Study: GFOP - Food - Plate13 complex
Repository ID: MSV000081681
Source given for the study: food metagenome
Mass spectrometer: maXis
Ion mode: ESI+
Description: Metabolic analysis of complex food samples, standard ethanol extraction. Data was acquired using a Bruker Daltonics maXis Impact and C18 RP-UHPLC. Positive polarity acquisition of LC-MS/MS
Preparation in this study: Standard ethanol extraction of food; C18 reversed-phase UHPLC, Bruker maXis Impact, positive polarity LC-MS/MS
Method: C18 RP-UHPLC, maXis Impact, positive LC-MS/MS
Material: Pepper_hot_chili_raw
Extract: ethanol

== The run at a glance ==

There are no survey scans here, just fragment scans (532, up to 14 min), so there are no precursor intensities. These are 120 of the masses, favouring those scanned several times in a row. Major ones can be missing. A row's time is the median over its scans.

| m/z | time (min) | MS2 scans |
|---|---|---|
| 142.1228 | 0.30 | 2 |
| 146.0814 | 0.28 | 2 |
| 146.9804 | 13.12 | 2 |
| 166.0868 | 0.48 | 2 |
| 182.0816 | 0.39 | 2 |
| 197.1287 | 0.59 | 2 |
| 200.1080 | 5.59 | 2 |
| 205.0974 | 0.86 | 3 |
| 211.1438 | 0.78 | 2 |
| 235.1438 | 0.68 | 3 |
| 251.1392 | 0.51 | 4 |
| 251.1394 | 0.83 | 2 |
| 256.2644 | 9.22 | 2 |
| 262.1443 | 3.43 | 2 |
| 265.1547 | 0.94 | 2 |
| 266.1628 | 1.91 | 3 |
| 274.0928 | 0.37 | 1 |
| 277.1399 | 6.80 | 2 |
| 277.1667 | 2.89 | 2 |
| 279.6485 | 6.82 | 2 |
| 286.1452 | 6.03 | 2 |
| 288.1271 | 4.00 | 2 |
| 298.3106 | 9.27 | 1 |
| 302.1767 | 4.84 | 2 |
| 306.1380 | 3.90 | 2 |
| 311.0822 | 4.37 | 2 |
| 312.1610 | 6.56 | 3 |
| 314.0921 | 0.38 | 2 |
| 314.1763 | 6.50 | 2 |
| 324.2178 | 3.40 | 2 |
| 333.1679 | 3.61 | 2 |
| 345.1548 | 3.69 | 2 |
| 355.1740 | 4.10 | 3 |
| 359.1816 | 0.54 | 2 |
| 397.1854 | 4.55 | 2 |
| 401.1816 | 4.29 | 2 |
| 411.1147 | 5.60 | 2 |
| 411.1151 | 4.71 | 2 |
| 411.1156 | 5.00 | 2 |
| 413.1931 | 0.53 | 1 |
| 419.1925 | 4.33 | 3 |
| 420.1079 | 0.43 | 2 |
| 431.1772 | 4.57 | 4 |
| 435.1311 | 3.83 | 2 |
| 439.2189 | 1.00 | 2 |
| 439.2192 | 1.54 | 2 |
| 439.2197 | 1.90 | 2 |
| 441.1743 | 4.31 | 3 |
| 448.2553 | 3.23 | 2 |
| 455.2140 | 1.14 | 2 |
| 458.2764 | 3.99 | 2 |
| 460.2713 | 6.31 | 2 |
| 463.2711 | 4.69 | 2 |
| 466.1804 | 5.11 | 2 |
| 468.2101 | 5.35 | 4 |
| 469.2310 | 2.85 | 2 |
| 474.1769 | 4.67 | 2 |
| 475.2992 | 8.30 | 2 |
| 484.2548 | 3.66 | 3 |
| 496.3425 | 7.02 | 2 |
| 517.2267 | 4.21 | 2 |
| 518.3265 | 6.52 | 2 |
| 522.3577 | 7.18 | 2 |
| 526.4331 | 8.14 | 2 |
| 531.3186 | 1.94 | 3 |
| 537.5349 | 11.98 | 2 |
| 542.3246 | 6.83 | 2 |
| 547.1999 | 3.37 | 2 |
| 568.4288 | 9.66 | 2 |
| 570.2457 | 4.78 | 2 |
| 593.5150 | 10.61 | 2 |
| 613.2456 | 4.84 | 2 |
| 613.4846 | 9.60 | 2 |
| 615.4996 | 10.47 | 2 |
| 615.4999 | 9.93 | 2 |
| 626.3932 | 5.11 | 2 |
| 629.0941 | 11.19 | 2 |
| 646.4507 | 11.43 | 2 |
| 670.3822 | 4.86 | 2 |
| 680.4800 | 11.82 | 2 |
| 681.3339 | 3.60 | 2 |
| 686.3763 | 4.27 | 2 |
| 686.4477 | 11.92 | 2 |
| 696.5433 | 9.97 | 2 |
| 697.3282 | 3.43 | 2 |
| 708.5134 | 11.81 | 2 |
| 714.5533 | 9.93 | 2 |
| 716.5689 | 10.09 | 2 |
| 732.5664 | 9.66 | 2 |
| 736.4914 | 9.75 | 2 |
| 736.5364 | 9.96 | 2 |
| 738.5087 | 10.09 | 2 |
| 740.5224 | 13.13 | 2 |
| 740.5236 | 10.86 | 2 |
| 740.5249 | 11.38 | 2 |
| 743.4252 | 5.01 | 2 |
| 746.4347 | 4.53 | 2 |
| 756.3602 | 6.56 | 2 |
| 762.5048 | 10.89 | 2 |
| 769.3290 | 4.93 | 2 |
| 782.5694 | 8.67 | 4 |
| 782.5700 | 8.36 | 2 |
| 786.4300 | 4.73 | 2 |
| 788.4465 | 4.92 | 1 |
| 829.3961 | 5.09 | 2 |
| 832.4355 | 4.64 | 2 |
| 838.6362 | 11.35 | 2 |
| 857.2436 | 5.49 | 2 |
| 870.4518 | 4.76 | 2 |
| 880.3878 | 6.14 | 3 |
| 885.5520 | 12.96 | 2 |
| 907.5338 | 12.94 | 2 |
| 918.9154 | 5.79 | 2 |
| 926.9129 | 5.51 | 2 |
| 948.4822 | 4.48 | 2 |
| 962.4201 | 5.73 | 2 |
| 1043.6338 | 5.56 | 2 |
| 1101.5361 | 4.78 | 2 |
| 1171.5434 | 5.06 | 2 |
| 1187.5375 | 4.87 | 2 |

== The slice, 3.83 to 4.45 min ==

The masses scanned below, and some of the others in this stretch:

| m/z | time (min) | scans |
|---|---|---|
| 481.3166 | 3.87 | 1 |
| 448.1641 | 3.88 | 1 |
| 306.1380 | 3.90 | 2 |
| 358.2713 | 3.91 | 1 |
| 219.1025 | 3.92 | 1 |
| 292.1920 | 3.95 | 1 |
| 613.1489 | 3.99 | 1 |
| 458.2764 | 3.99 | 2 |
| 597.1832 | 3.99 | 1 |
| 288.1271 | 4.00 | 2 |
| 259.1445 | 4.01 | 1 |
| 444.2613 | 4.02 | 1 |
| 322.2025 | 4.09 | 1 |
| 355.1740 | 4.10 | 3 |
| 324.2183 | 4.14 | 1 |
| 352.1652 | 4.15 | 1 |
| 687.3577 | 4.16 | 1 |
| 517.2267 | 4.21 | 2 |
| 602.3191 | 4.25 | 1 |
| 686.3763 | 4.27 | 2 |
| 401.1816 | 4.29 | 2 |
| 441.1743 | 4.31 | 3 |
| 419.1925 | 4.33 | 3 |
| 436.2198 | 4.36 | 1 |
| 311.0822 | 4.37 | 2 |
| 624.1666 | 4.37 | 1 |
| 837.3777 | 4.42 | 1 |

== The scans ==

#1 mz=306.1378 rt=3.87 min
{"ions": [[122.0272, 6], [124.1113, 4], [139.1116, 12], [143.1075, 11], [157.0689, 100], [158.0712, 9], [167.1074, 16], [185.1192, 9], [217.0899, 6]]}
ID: Composition C13H24NO5S+; not identified further. Class: Carboxylic acids and derivatives.
Peak assignments:
122.0272: C3H8NO2S+
139.1116: C9H15O+
143.1075: C8H15O2+
157.0689: C8H13OS+
167.1074: C10H15O2+
185.1192: C10H17O3+
217.0899: C10H17O3S+ loss of C3H7NO2

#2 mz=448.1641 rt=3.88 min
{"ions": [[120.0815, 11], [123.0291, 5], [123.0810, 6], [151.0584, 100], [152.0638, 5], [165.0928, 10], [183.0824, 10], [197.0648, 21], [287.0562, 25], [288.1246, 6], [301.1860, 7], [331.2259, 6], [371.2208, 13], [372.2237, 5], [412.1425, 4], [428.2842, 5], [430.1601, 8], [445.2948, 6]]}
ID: Fragments with one fitting formula: 165.0928 C10H13O2+, 120.0815 C8H10N+. No confident formula. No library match.

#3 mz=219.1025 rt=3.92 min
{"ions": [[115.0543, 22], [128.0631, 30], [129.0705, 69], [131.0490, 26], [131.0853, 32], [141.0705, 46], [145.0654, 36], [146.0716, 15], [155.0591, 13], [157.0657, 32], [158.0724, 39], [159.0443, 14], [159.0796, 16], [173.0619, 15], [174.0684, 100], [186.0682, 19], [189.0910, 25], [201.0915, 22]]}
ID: Composition C13H15O3+; not identified further.
Peak assignments:
115.0543: C9H7+
128.0631: C10H8+•
129.0705: C10H9+ loss of C3H6O3
131.0490: C9H7O+ loss of C4H8O2
131.0853: C10H11+ loss of C3H4O3
141.0705: C11H9+ loss of C2H6O3
145.0654: C10H9O+ loss of C3H6O2
157.0657: C11H9O+ loss of C2H6O2
158.0724: C11H10O+•
159.0443: C10H7O2+ loss of C3H8O
174.0684: C11H10O2+•
186.0682: C12H10O2+•
189.0910: C12H13O2+ loss of CH2O
201.0915: C13H13O2+ loss of H2O

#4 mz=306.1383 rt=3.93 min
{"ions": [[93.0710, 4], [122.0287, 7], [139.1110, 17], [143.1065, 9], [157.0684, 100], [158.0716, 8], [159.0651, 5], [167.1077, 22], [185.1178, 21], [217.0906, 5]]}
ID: Composition C13H24NO5S+; not identified further.
Peak assignments:
93.0710: C7H9+
122.0287: C3H8NO2S+
143.1065: C8H15O2+
157.0684: C8H13OS+
159.0651: C7H11O4+
167.1077: C10H15O2+
185.1178: C10H17O3+
217.0906: C10H17O3S+ loss of C3H7NO2

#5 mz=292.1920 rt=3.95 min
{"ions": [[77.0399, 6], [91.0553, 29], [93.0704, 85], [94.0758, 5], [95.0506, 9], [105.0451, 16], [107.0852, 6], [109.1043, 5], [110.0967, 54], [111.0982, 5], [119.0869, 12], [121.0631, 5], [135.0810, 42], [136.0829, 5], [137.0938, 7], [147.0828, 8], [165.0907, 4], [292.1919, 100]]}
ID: Ion C17H26NO3+, likely [M+H]+ of C17H25NO3; structure open.
Peak assignments:
77.0399: C6H5+
91.0553: C7H7+
93.0704: C7H9+
95.0506: C6H7O+
107.0852: C8H11+
110.0967: C7H12N+
119.0869: C9H11+
135.0810: C9H11O+
165.0907: C10H13O2+
292.1919: C17H26NO3+ precursor

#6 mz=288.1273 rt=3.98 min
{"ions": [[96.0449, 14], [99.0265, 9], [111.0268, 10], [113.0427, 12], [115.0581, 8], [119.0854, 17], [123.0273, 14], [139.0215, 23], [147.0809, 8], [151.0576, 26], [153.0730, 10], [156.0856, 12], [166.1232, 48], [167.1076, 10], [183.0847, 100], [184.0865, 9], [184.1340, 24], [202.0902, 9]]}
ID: Composition C13H22NO4S+; not identified further. Class: Carboxylic acids and derivatives.
Peak assignments:
96.0449: C5H6NO+
99.0265: C5H7S+
111.0268: C6H7S+
113.0427: C6H9S+
115.0581: C6H11S+
119.0854: C9H11+
123.0273: C7H7S+
139.0215: C7H7OS+
147.0809: C10H11O+
151.0576: C9H11S+
153.0730: C9H13S+
156.0856: C8H14NS+
166.1232: C10H16NO+
167.1076: C10H15O2+
183.0847: C10H15OS+
184.1340: C10H18NO2+
202.0902: C9H16NO2S+ loss of C4H6O2

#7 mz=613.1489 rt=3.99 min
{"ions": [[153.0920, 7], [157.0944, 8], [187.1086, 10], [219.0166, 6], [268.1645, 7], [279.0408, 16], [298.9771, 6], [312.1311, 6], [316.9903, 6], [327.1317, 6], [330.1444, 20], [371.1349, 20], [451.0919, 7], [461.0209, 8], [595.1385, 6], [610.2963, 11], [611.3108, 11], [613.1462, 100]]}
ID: Precursor loses H2O to 595.1385. No confident formula. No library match.

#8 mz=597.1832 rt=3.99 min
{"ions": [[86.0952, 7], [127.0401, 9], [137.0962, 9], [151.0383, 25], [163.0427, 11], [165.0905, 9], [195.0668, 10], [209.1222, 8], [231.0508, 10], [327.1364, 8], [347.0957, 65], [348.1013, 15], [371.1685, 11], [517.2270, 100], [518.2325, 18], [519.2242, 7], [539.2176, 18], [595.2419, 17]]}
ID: Precursor loses SO3 to 517.2270. Fragments with one fitting formula: 127.0401 C6H7O3+. No confident formula. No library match.

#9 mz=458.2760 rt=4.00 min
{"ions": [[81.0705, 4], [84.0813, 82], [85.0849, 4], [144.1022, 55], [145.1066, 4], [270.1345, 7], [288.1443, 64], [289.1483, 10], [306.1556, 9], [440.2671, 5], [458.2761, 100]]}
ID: Formula candidates: C23H40NO8+ 0.85. Top candidate: [M+H]+ of C23H39NO8. Under C23H40NO8+: peaks explained: 440.2671 C23H38NO7+, 306.1556 C13H24NO7+, 288.1443 C13H22NO6+, 270.1345 C13H20NO5+, 144.1022 C7H14NO2+, 84.0813 C5H10N+, 81.0705 C6H9+. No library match.

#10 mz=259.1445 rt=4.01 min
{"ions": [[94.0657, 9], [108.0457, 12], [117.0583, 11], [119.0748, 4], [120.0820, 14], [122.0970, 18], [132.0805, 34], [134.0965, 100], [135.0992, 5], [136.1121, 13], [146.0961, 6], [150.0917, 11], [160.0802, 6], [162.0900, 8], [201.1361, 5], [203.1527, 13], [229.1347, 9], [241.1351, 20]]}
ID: Ion C15H19N2O2+, likely [M+H]+ of C15H18N2O2; structure open.
Peak assignments:
94.0657: C6H8N+
108.0457: C6H6NO+
117.0583: C8H7N+•
120.0820: C8H10N+
122.0970: C8H12N+
132.0805: C9H10N+
134.0965: C9H12N+
136.1121: C9H14N+
146.0961: C10H12N+
150.0917: C9H12NO+
229.1347: C14H17N2O+ loss of CH2O
241.1351: C15H17N2O+ loss of H2O

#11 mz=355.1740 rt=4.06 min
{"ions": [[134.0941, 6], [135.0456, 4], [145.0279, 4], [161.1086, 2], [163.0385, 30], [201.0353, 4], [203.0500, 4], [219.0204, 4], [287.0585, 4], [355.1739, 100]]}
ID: Ion formula probably C16H28NaO7+. The call may need more than this one scan.
Peak assignments:
135.0456: C8H7O2+
145.0279: C9H5O2+
355.1739: C16H28NaO7+ precursor

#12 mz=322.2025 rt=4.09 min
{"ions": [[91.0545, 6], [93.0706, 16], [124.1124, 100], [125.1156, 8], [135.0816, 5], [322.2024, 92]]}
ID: Ion C18H28NO4+, likely [M+H]+ of C18H27NO4; structure open.
Peak assignments:
91.0545: C7H7+
93.0706: C7H9+
124.1124: C8H14N+
135.0816: C9H11O+
322.2024: C18H28NO4+ precursor

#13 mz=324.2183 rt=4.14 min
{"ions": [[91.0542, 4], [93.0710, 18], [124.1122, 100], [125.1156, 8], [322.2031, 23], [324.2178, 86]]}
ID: Ion C18H30NO4+, likely [M+H]+ of C18H29NO4; structure open.
Peak assignments:
91.0542: C7H7+
93.0710: C7H9+
124.1122: C8H14N+
324.2178: C18H30NO4+ precursor
Ranked candidates for C18H29NO4 [M+H]+:
CN1C2CCC1CC(OC(=O)C1C(O)C(O)C3CC1C3(C)C)C2, p=12%
none of these, p=88%

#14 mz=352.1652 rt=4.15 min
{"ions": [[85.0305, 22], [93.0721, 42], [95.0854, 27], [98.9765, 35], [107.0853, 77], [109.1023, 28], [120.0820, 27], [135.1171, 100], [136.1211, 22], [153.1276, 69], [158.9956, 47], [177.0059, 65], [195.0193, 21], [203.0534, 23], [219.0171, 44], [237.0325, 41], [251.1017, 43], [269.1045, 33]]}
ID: Fragments with one fitting formula: 135.1171 C10H15+, 120.0820 C8H10N+, 109.1023 C8H13+, 95.0854 C7H11+. No confident formula. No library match.

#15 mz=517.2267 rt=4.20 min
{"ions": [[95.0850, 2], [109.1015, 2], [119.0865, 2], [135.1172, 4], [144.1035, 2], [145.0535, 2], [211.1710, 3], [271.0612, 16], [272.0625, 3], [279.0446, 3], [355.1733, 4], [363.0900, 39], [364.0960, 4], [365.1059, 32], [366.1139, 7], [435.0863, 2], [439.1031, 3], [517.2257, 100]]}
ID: Ion C22H38NaO12+, likely [M+Na]+ of C22H38O12; structure open.
Peak assignments:
95.0850: C7H11+
109.1015: C8H13+
119.0865: C9H11+
135.1172: C10H15+
211.1710: C13H23O2+
271.0612: C15H11O5+
355.1733: C16H28NaO7+
363.0900: C12H20NaO11+
365.1059: C12H22NaO11+
517.2257: C22H38NaO12+ precursor

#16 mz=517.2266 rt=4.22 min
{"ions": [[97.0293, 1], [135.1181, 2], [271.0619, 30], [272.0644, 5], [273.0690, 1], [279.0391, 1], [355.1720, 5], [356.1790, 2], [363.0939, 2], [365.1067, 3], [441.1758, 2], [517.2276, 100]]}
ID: Ion C22H38NaO12+, likely [M+Na]+ of C22H38O12; structure open. A better scan would help confirm this.
Peak assignments:
97.0293: C5H5O2+
135.1181: C10H15+
271.0619: C15H11O5+
355.1720: C16H28NaO7+
517.2276: C22H38NaO12+ precursor

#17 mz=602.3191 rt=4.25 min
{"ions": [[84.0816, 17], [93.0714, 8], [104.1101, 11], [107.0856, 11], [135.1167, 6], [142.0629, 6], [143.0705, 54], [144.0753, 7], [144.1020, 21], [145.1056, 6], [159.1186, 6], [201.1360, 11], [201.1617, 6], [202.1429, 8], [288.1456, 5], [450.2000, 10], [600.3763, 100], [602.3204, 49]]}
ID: Fragments with one fitting formula: 159.1186 C12H15+, 107.0856 C8H11+, 93.0714 C7H9+, 84.0816 C5H10N+. No confident formula. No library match.

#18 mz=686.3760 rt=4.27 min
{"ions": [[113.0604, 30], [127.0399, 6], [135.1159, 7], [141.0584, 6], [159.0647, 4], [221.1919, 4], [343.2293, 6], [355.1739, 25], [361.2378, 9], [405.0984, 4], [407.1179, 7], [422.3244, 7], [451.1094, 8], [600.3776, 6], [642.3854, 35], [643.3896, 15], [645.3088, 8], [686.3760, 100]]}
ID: Precursor loses CO2 to 642.3854, C3H2O3 to 600.3776. No confident formula. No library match.

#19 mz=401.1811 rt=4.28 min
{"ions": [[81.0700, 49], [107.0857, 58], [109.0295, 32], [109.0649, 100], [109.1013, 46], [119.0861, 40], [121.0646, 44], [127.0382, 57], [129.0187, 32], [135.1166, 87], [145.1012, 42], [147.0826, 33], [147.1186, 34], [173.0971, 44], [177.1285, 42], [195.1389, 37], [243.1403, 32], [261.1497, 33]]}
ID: Composition C19H29O9+; not identified further.
Peak assignments:
81.0700: C6H9+
107.0857: C8H11+
109.0295: C6H5O2+
109.0649: C7H9O+
109.1013: C8H13+
119.0861: C9H11+
121.0646: C8H9O+
129.0187: C5H5O4+
135.1166: C10H15+
145.1012: C11H13+
147.1186: C11H15+
173.0971: C12H13O+
177.1285: C12H17O+
195.1389: C12H19O2+
243.1403: C16H19O2+
261.1497: C16H21O3+

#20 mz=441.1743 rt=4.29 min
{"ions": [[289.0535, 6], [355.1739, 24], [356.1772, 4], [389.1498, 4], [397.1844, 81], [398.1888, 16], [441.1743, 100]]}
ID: Ion C19H30NaO10+, likely [M+Na]+ of C19H30O10; structure open.
Peak assignments:
289.0535: C9H14NaO9+
355.1739: C16H28NaO7+ loss of C3H2O3
397.1844: C18H30NaO8+ loss of CO2
441.1743: C19H30NaO10+ precursor

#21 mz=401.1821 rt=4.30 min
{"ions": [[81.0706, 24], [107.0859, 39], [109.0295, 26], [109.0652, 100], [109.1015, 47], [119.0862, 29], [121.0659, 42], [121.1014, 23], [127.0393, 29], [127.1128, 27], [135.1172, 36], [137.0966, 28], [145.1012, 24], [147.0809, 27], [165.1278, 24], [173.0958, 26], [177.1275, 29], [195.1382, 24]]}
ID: Composition C19H29O9+; not identified further.
Peak assignments:
81.0706: C6H9+
107.0859: C8H11+
109.0295: C6H5O2+
109.0652: C7H9O+
109.1015: C8H13+
119.0862: C9H11+
121.0659: C8H9O+
121.1014: C9H13+
127.0393: C6H7O3+
127.1128: C8H15O+
135.1172: C10H15+
137.0966: C9H13O+
145.1012: C11H13+
147.0809: C10H11O+
165.1278: C11H17O+
173.0958: C12H13O+
177.1275: C12H17O+
195.1382: C12H19O2+

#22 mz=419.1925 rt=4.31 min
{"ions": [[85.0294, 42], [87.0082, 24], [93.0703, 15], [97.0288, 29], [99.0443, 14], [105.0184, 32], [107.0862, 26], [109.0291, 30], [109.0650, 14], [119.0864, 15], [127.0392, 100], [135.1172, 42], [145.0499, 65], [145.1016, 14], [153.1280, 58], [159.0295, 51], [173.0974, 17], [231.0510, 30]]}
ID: Appears at about the same time as scan 20, and the two masses fit one molecule, C19H30O10, as [M+Na]+ there and [M+H]+ here. So this ion is probably C19H31O10+.
Peak assignments:
85.0294: C4H5O2+
87.0082: C3H3O3+
93.0703: C7H9+
97.0288: C5H5O2+
99.0443: C5H7O2+
105.0184: C3H5O4+
107.0862: C8H11+
109.0291: C6H5O2+
109.0650: C7H9O+
119.0864: C9H11+
127.0392: C6H7O3+
135.1172: C10H15+
145.0499: C6H9O4+
145.1016: C11H13+
153.1280: C10H17O+
159.0295: C6H7O5+
173.0974: C12H13O+
231.0510: C9H11O7+
Ranked candidates for C19H30O10 [M+H]+:
CC(C)C1=CC(OC2OC(COC(=O)CC(=O)O)C(O)C(O)C2O)C(C)(O)CC1, p=13%
CC(C)C1=C(OC2OC(COC(=O)CC(=O)O)C(O)C(O)C2O)CC(C)(O)CC1, p=5%
none of these, p=82%

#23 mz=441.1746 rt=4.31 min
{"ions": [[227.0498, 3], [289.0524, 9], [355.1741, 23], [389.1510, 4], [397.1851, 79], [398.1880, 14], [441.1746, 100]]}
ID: Ion C19H30NaO10+, likely [M+Na]+ of C19H30O10; structure open.
Peak assignments:
289.0524: C9H14NaO9+
355.1741: C16H28NaO7+ loss of C3H2O3
397.1851: C18H30NaO8+ loss of CO2
441.1746: C19H30NaO10+ precursor

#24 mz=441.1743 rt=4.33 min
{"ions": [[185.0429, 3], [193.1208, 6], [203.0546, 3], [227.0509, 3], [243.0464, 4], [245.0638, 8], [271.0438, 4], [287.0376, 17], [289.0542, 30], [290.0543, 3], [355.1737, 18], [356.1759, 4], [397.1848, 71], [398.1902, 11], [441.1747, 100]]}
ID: Ion C19H30NaO10+, likely [M+Na]+ of C19H30O10; structure open.
Peak assignments:
185.0429: C6H10NaO5+
193.1208: C10H18NaO2+
245.0638: C8H14NaO7+
271.0438: C9H12NaO8+
287.0376: C9H12NaO9+
289.0542: C9H14NaO9+
355.1737: C16H28NaO7+ loss of C3H2O3
397.1848: C18H30NaO8+ loss of CO2
441.1747: C19H30NaO10+ precursor
Ranked candidates for C19H30O10 [M+Na]+:
CC(C)C1=CC(OC2OC(COC(=O)CC(=O)O)C(O)C(O)C2O)C(C)(O)CC1, p=17%
C=CC(C)(O)CCC=C(C)COC1OC(COC(=O)CC(=O)O)C(O)C(O)C1O (in silico), p=5%
none of these, p=78%

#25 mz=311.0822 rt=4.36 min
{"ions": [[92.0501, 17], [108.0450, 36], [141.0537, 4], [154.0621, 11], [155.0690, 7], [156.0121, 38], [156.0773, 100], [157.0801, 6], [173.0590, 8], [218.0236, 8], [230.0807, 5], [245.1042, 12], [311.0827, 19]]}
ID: [M+H]+ of C12H14N4O4S, probably Sulfadimethoxine, COc1cc(NS(=O)(=O)c2ccc(N)cc2)nc(OC)n1.
Peak assignments:
92.0501: C6H6N+
108.0450: C6H6NO+
154.0621: C6H8N3O2+
156.0121: C6H6NO2S+
156.0773: C6H10N3O2+
218.0236: C6H8N3O4S+ loss of C6H7N
245.1042: C12H13N4O2+ loss of H2O2S
311.0827: C12H15N4O4S+ precursor
Ranked candidates for C12H14N4O4S [M+H]+:
Sulfadimethoxine, COc1cc(NS(=O)(=O)c2ccc(N)cc2)nc(OC)n1, p=79%
sulphamoprine, COc1cc(OC)nc(NS(=O)(=O)c2ccc(N)cc2)n1, p=9%
Sulfadoxine, COc1ncnc(NS(=O)(=O)c2ccc(N)cc2)c1OC, p=5%
none of these, p=7%

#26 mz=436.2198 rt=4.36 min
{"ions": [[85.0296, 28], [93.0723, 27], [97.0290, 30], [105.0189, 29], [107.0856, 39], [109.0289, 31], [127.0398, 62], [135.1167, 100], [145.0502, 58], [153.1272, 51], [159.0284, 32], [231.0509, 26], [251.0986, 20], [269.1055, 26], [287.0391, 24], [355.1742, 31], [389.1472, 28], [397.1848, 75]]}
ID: Elutes with scan 20, and the two masses fit one molecule, C19H30O10, as [M+Na]+ there and [M+NH4]+ here. That would make the ion C19H34NO10+.
Peak assignments:
85.0296: C4H5O2+
97.0290: C5H5O2+
105.0189: C3H5O4+
107.0856: C8H11+
109.0289: C6H5O2+
127.0398: C6H7O3+
135.1167: C10H15+
145.0502: C6H9O4+
153.1272: C10H17O+
159.0284: C6H7O5+
231.0509: C9H11O7+
355.1742: C18H27O7+
Ranked candidates for C19H30O10 [M+NH4]+:
CC(C)C1=CC(OC2OC(COC(=O)CC(=O)O)C(O)C(O)C2O)C(C)(O)CC1, p=9%
CC(C)C1=C(OC2OC(COC(=O)CC(=O)O)C(O)C(O)C2O)CC(C)(O)CC1, p=4%
none of these, p=87%

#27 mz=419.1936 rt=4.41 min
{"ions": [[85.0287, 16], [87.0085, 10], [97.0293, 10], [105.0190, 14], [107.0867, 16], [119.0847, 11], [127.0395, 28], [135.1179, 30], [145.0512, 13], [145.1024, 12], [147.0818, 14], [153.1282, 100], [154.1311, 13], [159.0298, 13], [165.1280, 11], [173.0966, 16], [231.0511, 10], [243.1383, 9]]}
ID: Comes out with scan 20, and together they fit one molecule, C19H30O10, as [M+Na]+ there and [M+H]+ here. So this ion is probably C19H31O10+.
Peak assignments:
85.0287: C4H5O2+
87.0085: C3H3O3+
97.0293: C5H5O2+
105.0190: C3H5O4+
107.0867: C8H11+
127.0395: C6H7O3+
135.1179: C10H15+
145.0512: C6H9O4+
145.1024: C11H13+
147.0818: C10H11O+
153.1282: C10H17O+
159.0298: C6H7O5+
165.1280: C11H17O+
173.0966: C12H13O+
231.0511: C9H11O7+
243.1383: C16H19O2+
Ranked candidates for C19H30O10 [M+H]+:
CC(C)C1=CC(OC2OC(COC(=O)CC(=O)O)C(O)C(O)C2O)C(C)(O)CC1, p=13%
CC(C)C1=C(OC2OC(COC(=O)CC(=O)O)C(O)C(O)C2O)CC(C)(O)CC1, p=5%
none of these, p=82%

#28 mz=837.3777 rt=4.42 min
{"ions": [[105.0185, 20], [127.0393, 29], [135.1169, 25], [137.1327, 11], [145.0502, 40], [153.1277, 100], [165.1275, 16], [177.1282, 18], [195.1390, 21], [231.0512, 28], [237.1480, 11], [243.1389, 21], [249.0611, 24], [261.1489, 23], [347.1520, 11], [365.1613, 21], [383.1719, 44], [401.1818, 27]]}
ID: Ion formula probably C38H61O20+.
Peak assignments:
105.0185: C3H5O4+
127.0393: C6H7O3+
135.1169: C10H15+
137.1327: C10H17+
145.0502: C6H9O4+
153.1277: C10H17O+
165.1275: C11H17O+
177.1282: C12H17O+
195.1390: C12H19O2+
231.0512: C9H11O7+
237.1480: C14H21O3+
243.1389: C16H19O2+
249.0611: C9H13O8+
261.1489: C16H21O3+
347.1520: C19H23O6+
365.1613: C19H25O7+
383.1719: C19H27O8+
401.1818: C19H29O9+

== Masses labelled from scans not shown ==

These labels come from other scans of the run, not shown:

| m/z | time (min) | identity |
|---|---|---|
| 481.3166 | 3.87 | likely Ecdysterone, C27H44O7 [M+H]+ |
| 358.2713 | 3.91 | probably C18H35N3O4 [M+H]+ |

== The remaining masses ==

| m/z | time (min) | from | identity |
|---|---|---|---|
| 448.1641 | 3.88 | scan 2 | not assigned |
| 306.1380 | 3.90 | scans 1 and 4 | C13H24NO5S+ |
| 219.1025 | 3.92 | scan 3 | C13H15O3+ |
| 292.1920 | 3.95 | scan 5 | probably C17H25NO3 [M+H]+ |
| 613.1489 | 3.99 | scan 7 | not assigned |
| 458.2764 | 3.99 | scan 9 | not assigned |
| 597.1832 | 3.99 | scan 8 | not assigned |
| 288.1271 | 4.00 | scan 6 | C13H22NO4S+ |
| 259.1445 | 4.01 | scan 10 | probably C15H18N2O2 [M+H]+ |
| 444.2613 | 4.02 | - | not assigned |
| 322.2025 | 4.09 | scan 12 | probably C18H27NO4 [M+H]+ |
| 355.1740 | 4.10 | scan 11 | tentatively C16H28NaO7+ |
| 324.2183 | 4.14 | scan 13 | probably C18H29NO4 [M+H]+ |
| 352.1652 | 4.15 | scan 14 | not assigned |
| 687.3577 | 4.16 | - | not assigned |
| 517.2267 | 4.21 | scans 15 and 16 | probably C22H38O12 [M+Na]+ |
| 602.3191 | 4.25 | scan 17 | not assigned |
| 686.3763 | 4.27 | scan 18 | not assigned |
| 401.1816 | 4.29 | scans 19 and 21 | C19H29O9+ |
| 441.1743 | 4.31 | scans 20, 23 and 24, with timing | probably [M+Na]+ of the molecule that gives 419.1925 (C19H30O10) |
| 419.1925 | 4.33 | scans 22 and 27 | probably C19H30O10 [M+H]+ |
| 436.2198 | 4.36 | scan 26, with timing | probably [M+NH4]+ of the molecule that gives 419.1925 (C19H30O10) |
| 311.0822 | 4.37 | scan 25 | likely Sulfadimethoxine, C12H14N4O4S [M+H]+, often an added standard |
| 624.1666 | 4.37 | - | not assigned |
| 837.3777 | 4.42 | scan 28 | tentatively C38H61O20+ |

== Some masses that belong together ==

- At 4.33 min, 3 masses probably come from one molecule, C19H30O10: 419.1925 [M+H]+, 441.1743 [M+Na]+ and 436.2198 [M+NH4]+.